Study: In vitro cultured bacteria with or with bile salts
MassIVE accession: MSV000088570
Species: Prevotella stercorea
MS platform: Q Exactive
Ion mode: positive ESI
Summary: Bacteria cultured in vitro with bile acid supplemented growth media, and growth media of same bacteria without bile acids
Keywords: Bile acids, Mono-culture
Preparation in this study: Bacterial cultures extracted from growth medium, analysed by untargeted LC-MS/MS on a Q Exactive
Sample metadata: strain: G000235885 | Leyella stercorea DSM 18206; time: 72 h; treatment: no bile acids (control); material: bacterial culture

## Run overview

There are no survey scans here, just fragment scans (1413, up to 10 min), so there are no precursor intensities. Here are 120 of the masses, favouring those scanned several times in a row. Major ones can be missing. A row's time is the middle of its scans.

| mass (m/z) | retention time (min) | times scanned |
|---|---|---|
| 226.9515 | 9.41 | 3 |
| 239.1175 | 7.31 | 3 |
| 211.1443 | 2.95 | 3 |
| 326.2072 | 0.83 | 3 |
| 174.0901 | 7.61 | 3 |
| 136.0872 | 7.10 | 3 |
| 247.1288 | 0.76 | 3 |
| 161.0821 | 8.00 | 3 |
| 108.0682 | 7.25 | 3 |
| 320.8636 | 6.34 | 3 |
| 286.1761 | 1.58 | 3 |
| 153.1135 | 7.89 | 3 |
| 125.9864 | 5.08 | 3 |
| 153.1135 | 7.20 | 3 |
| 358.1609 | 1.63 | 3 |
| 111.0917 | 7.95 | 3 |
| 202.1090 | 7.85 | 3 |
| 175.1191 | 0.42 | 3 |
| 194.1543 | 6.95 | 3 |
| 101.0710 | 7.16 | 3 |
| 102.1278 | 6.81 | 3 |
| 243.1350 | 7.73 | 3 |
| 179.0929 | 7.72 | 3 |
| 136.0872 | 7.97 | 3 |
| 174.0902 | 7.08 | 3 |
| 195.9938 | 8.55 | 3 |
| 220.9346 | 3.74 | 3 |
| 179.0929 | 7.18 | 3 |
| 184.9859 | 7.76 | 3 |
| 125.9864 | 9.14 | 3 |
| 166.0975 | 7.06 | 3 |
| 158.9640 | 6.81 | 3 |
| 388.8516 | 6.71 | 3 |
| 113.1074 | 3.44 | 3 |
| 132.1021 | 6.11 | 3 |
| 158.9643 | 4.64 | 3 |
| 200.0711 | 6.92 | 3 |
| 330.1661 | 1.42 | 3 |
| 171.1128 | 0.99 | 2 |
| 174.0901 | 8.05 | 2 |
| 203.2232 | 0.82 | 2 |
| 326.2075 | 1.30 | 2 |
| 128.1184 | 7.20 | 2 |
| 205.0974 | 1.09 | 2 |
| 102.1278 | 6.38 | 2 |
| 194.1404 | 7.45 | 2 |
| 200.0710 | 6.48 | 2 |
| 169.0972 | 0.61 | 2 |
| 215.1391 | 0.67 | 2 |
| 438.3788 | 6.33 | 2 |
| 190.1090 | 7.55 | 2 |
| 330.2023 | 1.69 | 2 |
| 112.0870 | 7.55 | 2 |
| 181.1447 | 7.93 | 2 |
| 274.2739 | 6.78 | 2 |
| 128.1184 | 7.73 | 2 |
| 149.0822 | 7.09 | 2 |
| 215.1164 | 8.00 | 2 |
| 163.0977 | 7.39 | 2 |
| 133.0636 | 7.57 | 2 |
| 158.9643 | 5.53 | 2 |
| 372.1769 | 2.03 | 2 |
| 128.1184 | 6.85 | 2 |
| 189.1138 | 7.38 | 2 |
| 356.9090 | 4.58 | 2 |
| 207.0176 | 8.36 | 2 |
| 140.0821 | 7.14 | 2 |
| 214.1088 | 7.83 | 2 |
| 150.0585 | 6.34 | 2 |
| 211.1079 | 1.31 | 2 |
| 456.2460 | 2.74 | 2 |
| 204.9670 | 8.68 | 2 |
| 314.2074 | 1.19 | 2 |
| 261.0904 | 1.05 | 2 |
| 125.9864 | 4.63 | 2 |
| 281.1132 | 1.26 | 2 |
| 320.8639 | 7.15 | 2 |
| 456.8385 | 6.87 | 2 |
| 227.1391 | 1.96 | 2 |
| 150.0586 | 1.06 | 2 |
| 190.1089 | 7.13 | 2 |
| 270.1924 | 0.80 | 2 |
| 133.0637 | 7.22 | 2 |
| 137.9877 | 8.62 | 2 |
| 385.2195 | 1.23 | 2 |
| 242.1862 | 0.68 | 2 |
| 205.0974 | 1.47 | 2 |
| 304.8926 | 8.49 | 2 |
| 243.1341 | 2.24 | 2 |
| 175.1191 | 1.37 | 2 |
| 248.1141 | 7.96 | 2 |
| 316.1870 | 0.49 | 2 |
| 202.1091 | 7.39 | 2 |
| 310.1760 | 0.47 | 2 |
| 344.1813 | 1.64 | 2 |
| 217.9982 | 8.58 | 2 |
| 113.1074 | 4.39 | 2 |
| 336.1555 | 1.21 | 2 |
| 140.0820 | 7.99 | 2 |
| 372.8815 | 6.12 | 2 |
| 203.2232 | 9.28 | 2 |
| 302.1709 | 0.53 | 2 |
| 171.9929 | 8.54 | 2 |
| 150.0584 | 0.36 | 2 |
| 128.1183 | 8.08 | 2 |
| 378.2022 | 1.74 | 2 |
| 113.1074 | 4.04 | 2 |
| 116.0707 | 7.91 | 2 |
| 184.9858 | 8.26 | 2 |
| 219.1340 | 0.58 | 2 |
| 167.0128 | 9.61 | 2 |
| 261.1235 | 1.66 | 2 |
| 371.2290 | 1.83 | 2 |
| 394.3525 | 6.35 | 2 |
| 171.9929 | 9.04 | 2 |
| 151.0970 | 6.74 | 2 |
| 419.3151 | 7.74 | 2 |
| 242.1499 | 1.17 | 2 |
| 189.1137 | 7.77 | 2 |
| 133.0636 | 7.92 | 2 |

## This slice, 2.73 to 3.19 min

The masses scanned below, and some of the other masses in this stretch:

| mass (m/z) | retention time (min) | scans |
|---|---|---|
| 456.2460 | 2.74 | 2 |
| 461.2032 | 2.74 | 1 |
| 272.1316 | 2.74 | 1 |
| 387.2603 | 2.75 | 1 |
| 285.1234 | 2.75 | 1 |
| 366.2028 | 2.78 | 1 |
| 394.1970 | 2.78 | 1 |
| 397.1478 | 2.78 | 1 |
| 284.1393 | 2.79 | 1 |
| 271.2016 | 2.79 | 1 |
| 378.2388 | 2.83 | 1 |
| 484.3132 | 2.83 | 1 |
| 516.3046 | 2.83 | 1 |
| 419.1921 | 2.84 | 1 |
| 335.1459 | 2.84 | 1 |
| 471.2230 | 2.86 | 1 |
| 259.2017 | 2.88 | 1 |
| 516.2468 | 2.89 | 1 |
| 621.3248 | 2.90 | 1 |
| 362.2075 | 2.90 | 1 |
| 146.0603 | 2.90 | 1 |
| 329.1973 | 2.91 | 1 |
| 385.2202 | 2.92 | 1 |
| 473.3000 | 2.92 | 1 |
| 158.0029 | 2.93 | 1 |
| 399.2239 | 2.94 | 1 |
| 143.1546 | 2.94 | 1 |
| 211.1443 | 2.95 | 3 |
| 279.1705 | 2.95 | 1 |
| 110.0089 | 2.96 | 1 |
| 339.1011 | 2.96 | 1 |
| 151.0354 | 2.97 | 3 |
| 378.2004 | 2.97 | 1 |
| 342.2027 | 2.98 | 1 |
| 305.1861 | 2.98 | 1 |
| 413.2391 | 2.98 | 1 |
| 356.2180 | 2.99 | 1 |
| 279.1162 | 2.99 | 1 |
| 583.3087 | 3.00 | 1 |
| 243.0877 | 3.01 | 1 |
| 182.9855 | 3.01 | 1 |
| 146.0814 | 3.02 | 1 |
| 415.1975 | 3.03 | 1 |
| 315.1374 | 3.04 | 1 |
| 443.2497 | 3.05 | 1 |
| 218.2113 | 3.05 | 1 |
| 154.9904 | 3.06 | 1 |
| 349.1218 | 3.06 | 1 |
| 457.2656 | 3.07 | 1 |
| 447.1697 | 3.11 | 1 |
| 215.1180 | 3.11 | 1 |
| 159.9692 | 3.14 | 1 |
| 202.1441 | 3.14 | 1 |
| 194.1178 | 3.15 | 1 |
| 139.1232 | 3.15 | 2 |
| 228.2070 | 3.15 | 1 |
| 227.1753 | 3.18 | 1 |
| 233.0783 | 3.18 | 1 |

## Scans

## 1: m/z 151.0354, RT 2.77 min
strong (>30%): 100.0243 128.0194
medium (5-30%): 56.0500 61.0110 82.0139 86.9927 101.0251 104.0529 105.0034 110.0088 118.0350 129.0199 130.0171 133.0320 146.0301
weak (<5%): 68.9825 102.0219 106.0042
Probably not a sample metabolite as such: magnesium adduct ion, MgC5H7N2O2+.

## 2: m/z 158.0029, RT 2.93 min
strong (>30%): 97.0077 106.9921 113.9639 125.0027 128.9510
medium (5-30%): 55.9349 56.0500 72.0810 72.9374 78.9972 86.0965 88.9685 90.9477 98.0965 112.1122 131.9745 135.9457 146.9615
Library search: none. No formula scored well.

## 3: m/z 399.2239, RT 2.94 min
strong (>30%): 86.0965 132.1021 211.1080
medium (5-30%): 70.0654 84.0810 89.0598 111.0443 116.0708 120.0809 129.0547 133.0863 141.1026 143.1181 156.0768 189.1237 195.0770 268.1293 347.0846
Ion formula C18H31N4O6+; adduct and structure open. A better scan would help confirm this.
Peak assignments: 268.1293 C12H18N3O4+; 211.1080 C10H15N2O3+; 195.0770 C9H11N2O3+; 189.1237 C8H17N2O3+; 156.0768 C6H10N3O2+; 143.1181 C7H15N2O+; 141.1026 C7H13N2O+; 133.0863 C6H13O3+; 132.1021 C6H14NO2+; 129.0547 C6H9O3+; 120.0809 C8H10N+; 116.0708 C5H10NO2+; 111.0443 C6H7O2+; 89.0598 C4H9O2+; 86.0965 C5H12N+; 84.0810 C5H10N+; 70.0654 C4H8N+

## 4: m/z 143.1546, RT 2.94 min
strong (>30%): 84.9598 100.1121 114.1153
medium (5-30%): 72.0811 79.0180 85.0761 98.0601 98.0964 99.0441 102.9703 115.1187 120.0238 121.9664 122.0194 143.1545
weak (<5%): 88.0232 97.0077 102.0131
C8H19N2+; most likely C8H18N2 as [M+H]+. No structure assigned.
Peak assignments: 143.1545 C8H19N2+ precursor; 100.1121 C6H14N+; 98.0964 C6H12N+; 85.0761 C4H9N2+; 72.0811 C4H10N+

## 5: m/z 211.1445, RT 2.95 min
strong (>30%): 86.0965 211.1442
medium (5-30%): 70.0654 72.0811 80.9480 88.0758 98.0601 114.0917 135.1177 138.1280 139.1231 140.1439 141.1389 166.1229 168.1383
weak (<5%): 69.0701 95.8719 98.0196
C11H19N2O2+; most likely C11H18N2O2 as [M+H]+. No structure assigned.
Candidates for C11H18N2O2 [M+H]+, with the chance of each: Cyclo(proline-leucine), CC(C)CC1NC(=O)C2CCCN2C1=O 0.17; other 0.83
Peak assignments: 211.1442 C11H19N2O2+ precursor; 168.1383 C10H18NO+; 166.1229 C10H16NO+; 141.1389 C8H17N2+; 140.1439 C9H18N+; 139.1231 C8H15N2+; 138.1280 C9H16N+; 135.1177 C10H15+; 114.0917 C6H12NO+; 98.0601 C5H8NO+; 88.0758 C4H10NO+; 86.0965 C5H12N+; 72.0811 C4H10N+; 70.0654 C4H8N+; 69.0701 C5H9+

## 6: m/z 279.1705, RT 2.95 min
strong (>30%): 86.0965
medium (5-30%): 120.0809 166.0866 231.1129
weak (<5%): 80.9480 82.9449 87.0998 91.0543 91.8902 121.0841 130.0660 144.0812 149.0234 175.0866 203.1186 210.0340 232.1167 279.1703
[M+H]+ of C15H22N2O3; a weak lead is H-Leu-Phe-OH, CC(C)CC(N)C(=O)NC(Cc1ccccc1)C(=O)O or something close to it. Likely class: Carboxylic acids and derivatives.
Candidates for C15H22N2O3 [M+H]+, with the chance of each: H-Leu-Phe-OH, CC(C)CC(N)C(=O)NC(Cc1ccccc1)C(=O)O 0.24; other 0.76
Peak assignments: 279.1703 C15H23N2O3+ precursor; 231.1129 C13H15N2O2+; 166.0866 C9H12NO2+; 120.0809 C8H10N+; 86.0965 C5H12N+

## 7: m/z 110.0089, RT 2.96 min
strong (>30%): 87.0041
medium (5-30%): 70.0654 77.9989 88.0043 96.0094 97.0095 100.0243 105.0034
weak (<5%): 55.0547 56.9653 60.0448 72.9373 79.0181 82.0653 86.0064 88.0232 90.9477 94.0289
Probably not a sample metabolite as such: magnesium adduct ion, MgC3H4NO2+.

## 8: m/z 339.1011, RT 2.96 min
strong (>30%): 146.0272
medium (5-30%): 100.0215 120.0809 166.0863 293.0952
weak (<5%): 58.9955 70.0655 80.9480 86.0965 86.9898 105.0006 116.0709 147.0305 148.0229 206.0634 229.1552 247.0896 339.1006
C15H19N2O5S+; most likely C15H18N2O5S as [M+H]+. No structure assigned. Likely class: Carboxylic acids and derivatives.
Candidates for C15H18N2O5S [M+H]+, with the chance of each: CC1(C(=O)NC(Cc2ccccc2)C(=O)O)NC(C(=O)O)CS1 (in silico) 0.19; O=C(O)C(Cc1ccccc1)NC(=O)C1CSCC(C(=O)O)N1 (in silico) 0.03; other 0.78
Peak assignments: 339.1006 C15H19N2O5S+ precursor; 293.0952 C14H17N2O3S+; 166.0863 C9H12NO2+; 146.0272 C5H8NO2S+; 120.0809 C8H10N+; 100.0215 C4H6NS+; 86.0965 C5H12N+

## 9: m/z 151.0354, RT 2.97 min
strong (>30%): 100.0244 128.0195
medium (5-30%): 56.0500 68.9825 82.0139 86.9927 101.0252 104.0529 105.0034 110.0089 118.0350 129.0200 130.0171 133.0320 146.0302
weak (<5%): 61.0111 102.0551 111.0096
Probably not a sample metabolite as such: magnesium adduct ion, MgC5H7N2O2+.

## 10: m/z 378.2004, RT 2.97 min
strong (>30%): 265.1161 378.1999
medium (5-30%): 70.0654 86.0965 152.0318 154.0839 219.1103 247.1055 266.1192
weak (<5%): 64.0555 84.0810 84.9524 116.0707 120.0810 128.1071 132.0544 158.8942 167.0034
C17H29N3NaO5+; most likely C17H29N3O5 as [M+Na]+. No structure assigned.
Candidates for C17H29N3O5 [M+Na]+, with the chance of each: CC(C)CC(NC(=O)C(CC(C)C)NC(=O)C1CCC(=O)N1)C(=O)O (in silico) 0.05; CCC(C)C(NC(=O)C1CCC(=O)N1)C(=O)NC(CC(C)C)C(=O)O (in silico) 0.04; CCC(C)C(NC(=O)C(NC(=O)C1CCC(=O)N1)C(C)CC)C(=O)O (in silico) 0.03; CCC(C)C(NC(=O)C(CC(C)C)NC(=O)C1CCC(=O)N1)C(=O)O (in silico) 0.03; other 0.85
Peak assignments: 378.1999 C17H29N3NaO5+ precursor; 265.1161 C11H18N2NaO4+; 247.1055 C11H16N2NaO3+; 219.1103 C10H16N2NaO2+; 154.0839 C6H13NNaO2+; 152.0318 C5H7NNaO3+; 128.1071 C7H14NO+; 120.0810 C8H10N+; 116.0707 C5H10NO2+; 86.0965 C5H12N+; 84.0810 C5H10N+; 70.0654 C4H8N+

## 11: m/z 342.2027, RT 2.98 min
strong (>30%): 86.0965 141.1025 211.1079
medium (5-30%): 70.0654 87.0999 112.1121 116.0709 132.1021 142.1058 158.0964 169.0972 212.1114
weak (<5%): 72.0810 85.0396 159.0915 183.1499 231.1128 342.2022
Best ion formula, uncertain: C16H28N3O5+.
Peak assignments: 342.2022 C16H28N3O5+ precursor; 211.1079 C10H15N2O3+; 169.0972 C8H13N2O2+; 158.0964 C11H12N+; 141.1025 C7H13N2O+; 132.1021 C6H14NO2+; 116.0709 C5H10NO2+; 112.1121 C7H14N+; 86.0965 C5H12N+; 70.0654 C4H8N+

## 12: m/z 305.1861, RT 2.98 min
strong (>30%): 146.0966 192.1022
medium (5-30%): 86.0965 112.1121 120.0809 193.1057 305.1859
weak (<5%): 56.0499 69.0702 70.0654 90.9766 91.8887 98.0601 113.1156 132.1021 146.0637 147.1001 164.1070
C17H25N2O3+; most likely C17H24N2O3 as [M+H]+. No structure assigned.
Peak assignments: 305.1859 C17H25N2O3+ precursor; 192.1022 C11H14NO2+; 146.0966 C10H12N+; 120.0809 C8H10N+; 112.1121 C7H14N+; 86.0965 C5H12N+; 56.0499 C3H6N+

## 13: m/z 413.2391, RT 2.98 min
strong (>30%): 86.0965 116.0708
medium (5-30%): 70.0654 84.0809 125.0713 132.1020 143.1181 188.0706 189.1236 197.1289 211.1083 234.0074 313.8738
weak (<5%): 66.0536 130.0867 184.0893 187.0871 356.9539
Best ion formula, uncertain: C19H33N4O6+.
Peak assignments: 211.1083 C10H15N2O3+; 197.1289 C10H17N2O2+; 189.1236 C8H17N2O3+; 188.0706 C11H10NO2+; 187.0871 C11H11N2O+; 143.1181 C7H15N2O+; 132.1020 C6H14NO2+; 130.0867 C6H12NO2+; 125.0713 C6H9N2O+; 116.0708 C5H10NO2+; 86.0965 C5H12N+; 84.0809 C5H10N+; 70.0654 C4H8N+

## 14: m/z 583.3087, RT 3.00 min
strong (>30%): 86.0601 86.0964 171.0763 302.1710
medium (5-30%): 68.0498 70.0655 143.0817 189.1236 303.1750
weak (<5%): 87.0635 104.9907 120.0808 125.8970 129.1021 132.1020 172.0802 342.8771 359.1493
Best ion formula, uncertain: C26H43N6O9+.
Peak assignments: 302.1710 C13H24N3O5+; 189.1236 C8H17N2O3+; 171.0763 C7H11N2O3+; 143.0817 C6H11N2O2+; 86.0964 C5H12N+; 86.0601 C4H8NO+; 70.0655 C4H8N+; 68.0498 C4H6N+

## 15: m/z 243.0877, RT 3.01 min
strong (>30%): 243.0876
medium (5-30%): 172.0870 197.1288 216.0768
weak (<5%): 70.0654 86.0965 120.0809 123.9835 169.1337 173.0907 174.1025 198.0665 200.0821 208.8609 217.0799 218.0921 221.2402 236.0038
Likely lumichrome, Cc1cc2nc3[nH]c(=O)[nH]c(=O)c3nc2cc1C (C12H10N4O2, [M+H]+).
Candidates for C12H10N4O2 [M+H]+, with the chance of each: lumichrome, Cc1cc2nc3[nH]c(=O)[nH]c(=O)c3nc2cc1C 0.71; 8,9-dimethyl-1H-pyrimido[5,4-c]cinnoline-2,4-dione, Cc1cc2nnc3c(=O)[nH]c(=O)[nH]c3c2cc1C 0.10; 1,8-dimethylbenzo[g]pteridine-2,4-dione, Cc1ccc2nc3c(=O)[nH]c(=O)n(C)c3nc2c1 0.04; other 0.15
Peak assignments: 243.0876 C12H11N4O2+ precursor; 216.0768 C11H10N3O2+; 200.0821 C11H10N3O+; 198.0665 C11H8N3O+; 172.0870 C10H10N3+

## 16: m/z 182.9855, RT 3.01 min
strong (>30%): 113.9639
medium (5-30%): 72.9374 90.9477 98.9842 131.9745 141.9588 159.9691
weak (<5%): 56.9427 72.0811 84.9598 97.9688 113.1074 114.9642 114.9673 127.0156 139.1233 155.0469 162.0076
Reads as inorganic or metal-containing ion.

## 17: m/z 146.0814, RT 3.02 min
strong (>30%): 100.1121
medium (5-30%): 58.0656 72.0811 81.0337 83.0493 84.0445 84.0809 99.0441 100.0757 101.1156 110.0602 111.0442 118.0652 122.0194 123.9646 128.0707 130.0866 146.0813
C6H12NO3+; most likely C6H11NO3 as [M+H]+. No structure assigned.
Peak assignments: 146.0813 C6H12NO3+ precursor; 128.0707 C6H10NO2+; 111.0442 C6H7O2+; 110.0602 C6H8NO+; 100.0757 C5H10NO+; 99.0441 C5H7O2+; 84.0809 C5H10N+; 84.0445 C4H6NO+; 83.0493 C5H7O+; 81.0337 C5H5O+; 72.0811 C4H10N+; 58.0656 C3H8N+

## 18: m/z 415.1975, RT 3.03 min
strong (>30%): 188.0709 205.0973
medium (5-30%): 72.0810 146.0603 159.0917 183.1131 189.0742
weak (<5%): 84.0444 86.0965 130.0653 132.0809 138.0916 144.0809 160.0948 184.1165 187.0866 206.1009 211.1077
C21H27N4O5+; most likely C21H26N4O5 as [M+H]+. No structure assigned.
Candidates for C21H26N4O5 [M+H]+, with the chance of each: CC(C)C(NC(=O)C1CCC(=O)N1)C(=O)NC(Cc1c[nH]c2ccccc12)C(=O)O (in silico) 0.14; other 0.86
Peak assignments: 205.0973 C11H13N2O2+; 188.0709 C11H10NO2+; 183.1131 C9H15N2O2+; 159.0917 C10H11N2+; 146.0603 C9H8NO+; 72.0810 C4H10N+

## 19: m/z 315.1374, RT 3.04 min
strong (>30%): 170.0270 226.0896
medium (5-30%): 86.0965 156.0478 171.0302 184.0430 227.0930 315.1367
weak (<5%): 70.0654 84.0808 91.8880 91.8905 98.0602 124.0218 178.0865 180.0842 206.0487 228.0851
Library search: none. Formula candidates: C14H23N2O4S+ 0.36. Fragments with one fitting formula: 86.0965 C5H12N+.

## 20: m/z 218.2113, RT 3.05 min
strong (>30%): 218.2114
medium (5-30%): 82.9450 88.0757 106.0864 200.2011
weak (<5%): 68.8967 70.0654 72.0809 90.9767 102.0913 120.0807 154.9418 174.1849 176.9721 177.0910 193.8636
Ion formula C12H28NO2+; adduct and structure open.
Peak assignments: 218.2114 C12H28NO2+ precursor; 200.2011 C12H26NO+; 174.1849 C10H24NO+

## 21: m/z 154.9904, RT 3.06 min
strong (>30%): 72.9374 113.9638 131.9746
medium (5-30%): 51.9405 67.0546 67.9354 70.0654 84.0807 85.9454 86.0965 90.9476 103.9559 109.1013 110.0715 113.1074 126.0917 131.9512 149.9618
Reads as inorganic or metal-containing ion.

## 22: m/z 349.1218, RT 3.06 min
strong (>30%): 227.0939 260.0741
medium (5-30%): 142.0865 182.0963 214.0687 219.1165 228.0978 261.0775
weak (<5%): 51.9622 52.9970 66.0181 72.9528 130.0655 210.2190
Level 4: C17H20N2O4S | [M+H]+.
Peak assignments: 260.0741 C14H14NO2S+; 227.0939 C14H13NO2+•; 214.0687 C13H12NS+; 182.0963 C13H12N+; 142.0865 C7H12NO2+; 130.0655 C9H8N+

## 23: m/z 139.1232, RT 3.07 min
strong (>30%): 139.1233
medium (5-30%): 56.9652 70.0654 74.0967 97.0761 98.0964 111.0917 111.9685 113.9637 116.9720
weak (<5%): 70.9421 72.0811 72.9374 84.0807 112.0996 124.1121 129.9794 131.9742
Best ion formula, uncertain: C8H15N2+. This spectrum alone may not be enough to confirm it.

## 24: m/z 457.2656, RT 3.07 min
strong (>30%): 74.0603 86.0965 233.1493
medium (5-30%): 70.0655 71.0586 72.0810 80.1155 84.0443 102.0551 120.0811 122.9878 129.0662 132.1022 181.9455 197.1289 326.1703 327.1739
C21H37N4O7+; most likely C21H36N4O7 as [M+H]+. No structure assigned. Likely class: Polypeptides.
Peak assignments: 326.1703 C15H24N3O5+; 233.1493 C10H21N2O4+; 197.1289 C10H17N2O2+; 132.1022 C6H14NO2+; 129.0662 C5H9N2O2+; 120.0811 C8H10N+; 102.0551 C4H8NO2+; 86.0965 C5H12N+; 84.0443 C4H6NO+; 74.0603 C3H8NO+; 72.0810 C4H10N+; 70.0655 C4H8N+

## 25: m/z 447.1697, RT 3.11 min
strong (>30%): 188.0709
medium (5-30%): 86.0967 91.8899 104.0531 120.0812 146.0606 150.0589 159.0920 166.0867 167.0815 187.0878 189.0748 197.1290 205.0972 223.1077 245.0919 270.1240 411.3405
C21H27N4O5S+; most likely C21H26N4O5S as [M+H]+. No structure assigned. Likely class: Carboxylic acids and derivatives.
Candidates for C21H26N4O5S [M+H]+, with the chance of each: CSCCC(NC(=O)C1CCC(=O)N1)C(=O)NC(Cc1c[nH]c2ccccc12)C(=O)O (in silico) 0.22; other 0.78
Peak assignments: 270.1240 C15H16N3O2+; 223.1077 C11H15N2O3+; 205.0972 C11H13N2O2+; 197.1290 C10H17N2O2+; 188.0709 C11H10NO2+; 187.0878 C11H11N2O+; 167.0815 C8H11N2O2+; 166.0867 C9H12NO2+; 159.0920 C10H11N2+; 150.0589 C5H12NO2S+; 146.0606 C9H8NO+; 120.0812 C8H10N+; 104.0531 C4H10NS+; 86.0967 C5H12N+

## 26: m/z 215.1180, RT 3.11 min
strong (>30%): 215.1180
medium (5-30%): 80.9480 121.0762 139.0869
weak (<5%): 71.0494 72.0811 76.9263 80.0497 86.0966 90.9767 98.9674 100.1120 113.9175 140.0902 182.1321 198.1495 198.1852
C13H15N2O+; most likely C13H14N2O as [M+H]+. No structure assigned.
Peak assignments: 215.1180 C13H15N2O+ precursor; 139.0869 C7H11N2O+; 121.0762 C7H9N2+; 80.0497 C5H6N+; 72.0811 C4H10N+

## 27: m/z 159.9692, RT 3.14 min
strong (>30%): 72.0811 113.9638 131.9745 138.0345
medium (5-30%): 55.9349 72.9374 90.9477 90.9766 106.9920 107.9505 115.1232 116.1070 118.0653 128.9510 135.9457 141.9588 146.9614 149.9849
Reads as inorganic or metal-containing ion.

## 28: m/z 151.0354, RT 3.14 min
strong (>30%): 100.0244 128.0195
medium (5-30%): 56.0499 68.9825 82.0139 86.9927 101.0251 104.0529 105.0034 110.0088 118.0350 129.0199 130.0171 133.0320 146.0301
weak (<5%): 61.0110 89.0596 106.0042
Probably not a sample metabolite as such: magnesium adduct ion, MgC5H7N2O2+.

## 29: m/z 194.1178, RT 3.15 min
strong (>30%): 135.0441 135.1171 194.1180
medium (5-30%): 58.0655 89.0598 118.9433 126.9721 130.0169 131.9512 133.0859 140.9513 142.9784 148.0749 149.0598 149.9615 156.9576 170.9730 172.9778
Ion formula C11H16NO2+; adduct and structure open. A better scan would help confirm this.

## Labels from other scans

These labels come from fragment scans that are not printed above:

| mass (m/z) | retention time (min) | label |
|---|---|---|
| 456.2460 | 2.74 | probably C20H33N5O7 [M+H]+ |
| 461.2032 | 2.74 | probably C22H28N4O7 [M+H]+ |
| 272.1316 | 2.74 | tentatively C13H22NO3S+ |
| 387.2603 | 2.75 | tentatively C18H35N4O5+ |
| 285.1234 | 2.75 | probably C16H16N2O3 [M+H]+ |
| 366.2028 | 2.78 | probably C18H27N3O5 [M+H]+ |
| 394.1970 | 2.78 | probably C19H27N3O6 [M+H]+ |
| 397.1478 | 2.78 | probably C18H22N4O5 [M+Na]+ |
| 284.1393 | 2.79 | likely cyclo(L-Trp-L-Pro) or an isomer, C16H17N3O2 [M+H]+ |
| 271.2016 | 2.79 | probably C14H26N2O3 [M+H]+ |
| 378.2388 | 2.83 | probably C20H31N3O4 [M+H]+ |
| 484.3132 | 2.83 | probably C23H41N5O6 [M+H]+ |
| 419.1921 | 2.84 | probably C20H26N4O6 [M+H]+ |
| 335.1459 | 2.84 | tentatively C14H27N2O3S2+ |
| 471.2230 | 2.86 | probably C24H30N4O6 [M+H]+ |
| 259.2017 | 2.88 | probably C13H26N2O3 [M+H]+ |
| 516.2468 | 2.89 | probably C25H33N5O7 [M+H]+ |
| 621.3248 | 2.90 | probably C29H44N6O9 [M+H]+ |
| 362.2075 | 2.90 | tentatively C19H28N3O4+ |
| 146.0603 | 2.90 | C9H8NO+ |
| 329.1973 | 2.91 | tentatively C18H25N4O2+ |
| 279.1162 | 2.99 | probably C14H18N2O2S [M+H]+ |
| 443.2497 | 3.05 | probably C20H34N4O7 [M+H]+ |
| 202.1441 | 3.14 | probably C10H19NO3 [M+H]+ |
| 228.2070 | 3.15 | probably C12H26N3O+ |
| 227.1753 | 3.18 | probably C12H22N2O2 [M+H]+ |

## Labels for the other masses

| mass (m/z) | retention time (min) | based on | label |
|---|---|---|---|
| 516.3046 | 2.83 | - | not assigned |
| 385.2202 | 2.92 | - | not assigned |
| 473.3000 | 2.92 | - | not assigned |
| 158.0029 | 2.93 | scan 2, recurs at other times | not assigned (perhaps background, or a peak's tail) |
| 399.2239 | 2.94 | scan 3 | probably C18H31N4O6+ |
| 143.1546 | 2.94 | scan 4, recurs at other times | probably C8H18N2 [M+H]+ (perhaps background, or a peak's tail) |
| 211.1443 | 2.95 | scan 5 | probably C11H18N2O2 [M+H]+ |
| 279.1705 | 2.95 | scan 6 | tentatively H-Leu-Phe-OH or an isomer, C15H22N2O3 [M+H]+ |
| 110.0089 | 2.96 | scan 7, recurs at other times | probably a magnesium adduct ion (perhaps background, or a peak's tail) |
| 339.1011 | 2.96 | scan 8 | probably C15H18N2O5S [M+H]+ |
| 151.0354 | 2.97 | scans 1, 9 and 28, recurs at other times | probably a magnesium adduct ion (perhaps background, or a peak's tail) |
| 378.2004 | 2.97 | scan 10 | probably C17H29N3O5 [M+Na]+ |
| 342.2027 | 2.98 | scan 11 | tentatively C16H28N3O5+ |
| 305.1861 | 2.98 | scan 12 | probably C17H24N2O3 [M+H]+ |
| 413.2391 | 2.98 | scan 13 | tentatively C19H33N4O6+ |
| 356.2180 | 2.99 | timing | probably [M+H]+ of the molecule that gives 378.2004 (C17H29N3O5) |
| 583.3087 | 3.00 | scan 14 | tentatively C26H43N6O9+ |
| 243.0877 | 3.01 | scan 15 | likely lumichrome, C12H10N4O2 [M+H]+ |
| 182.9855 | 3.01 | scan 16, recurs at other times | probably an inorganic or metal-containing ion (perhaps background, or a peak's tail) |
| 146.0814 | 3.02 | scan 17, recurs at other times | probably C6H11NO3 [M+H]+ (perhaps background, or a peak's tail) |
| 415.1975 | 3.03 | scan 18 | probably C21H26N4O5 [M+H]+ |
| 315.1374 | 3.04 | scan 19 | not assigned |
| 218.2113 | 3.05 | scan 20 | C12H28NO2+ |
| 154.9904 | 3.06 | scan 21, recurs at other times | probably an inorganic or metal-containing ion (perhaps background, or a peak's tail) |
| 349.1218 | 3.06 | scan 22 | probably C17H20N2O4S [M+H]+ |
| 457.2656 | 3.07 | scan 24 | probably C21H36N4O7 [M+H]+ |
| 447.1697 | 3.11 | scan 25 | probably C21H26N4O5S [M+H]+ |
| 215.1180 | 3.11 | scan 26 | probably C13H14N2O [M+H]+ |
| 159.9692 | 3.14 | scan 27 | probably an inorganic or metal-containing ion |
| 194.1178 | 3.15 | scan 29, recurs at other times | probably C11H16NO2+ (perhaps background, or a peak's tail) |
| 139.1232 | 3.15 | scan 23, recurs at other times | tentatively C8H15N2+ (perhaps background, or a peak's tail) |
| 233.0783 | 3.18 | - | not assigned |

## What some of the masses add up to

- At 2.97 min, 2 masses probably come from one molecule, C17H29N3O5: 378.2004 [M+Na]+ and 356.2180 [M+H]+.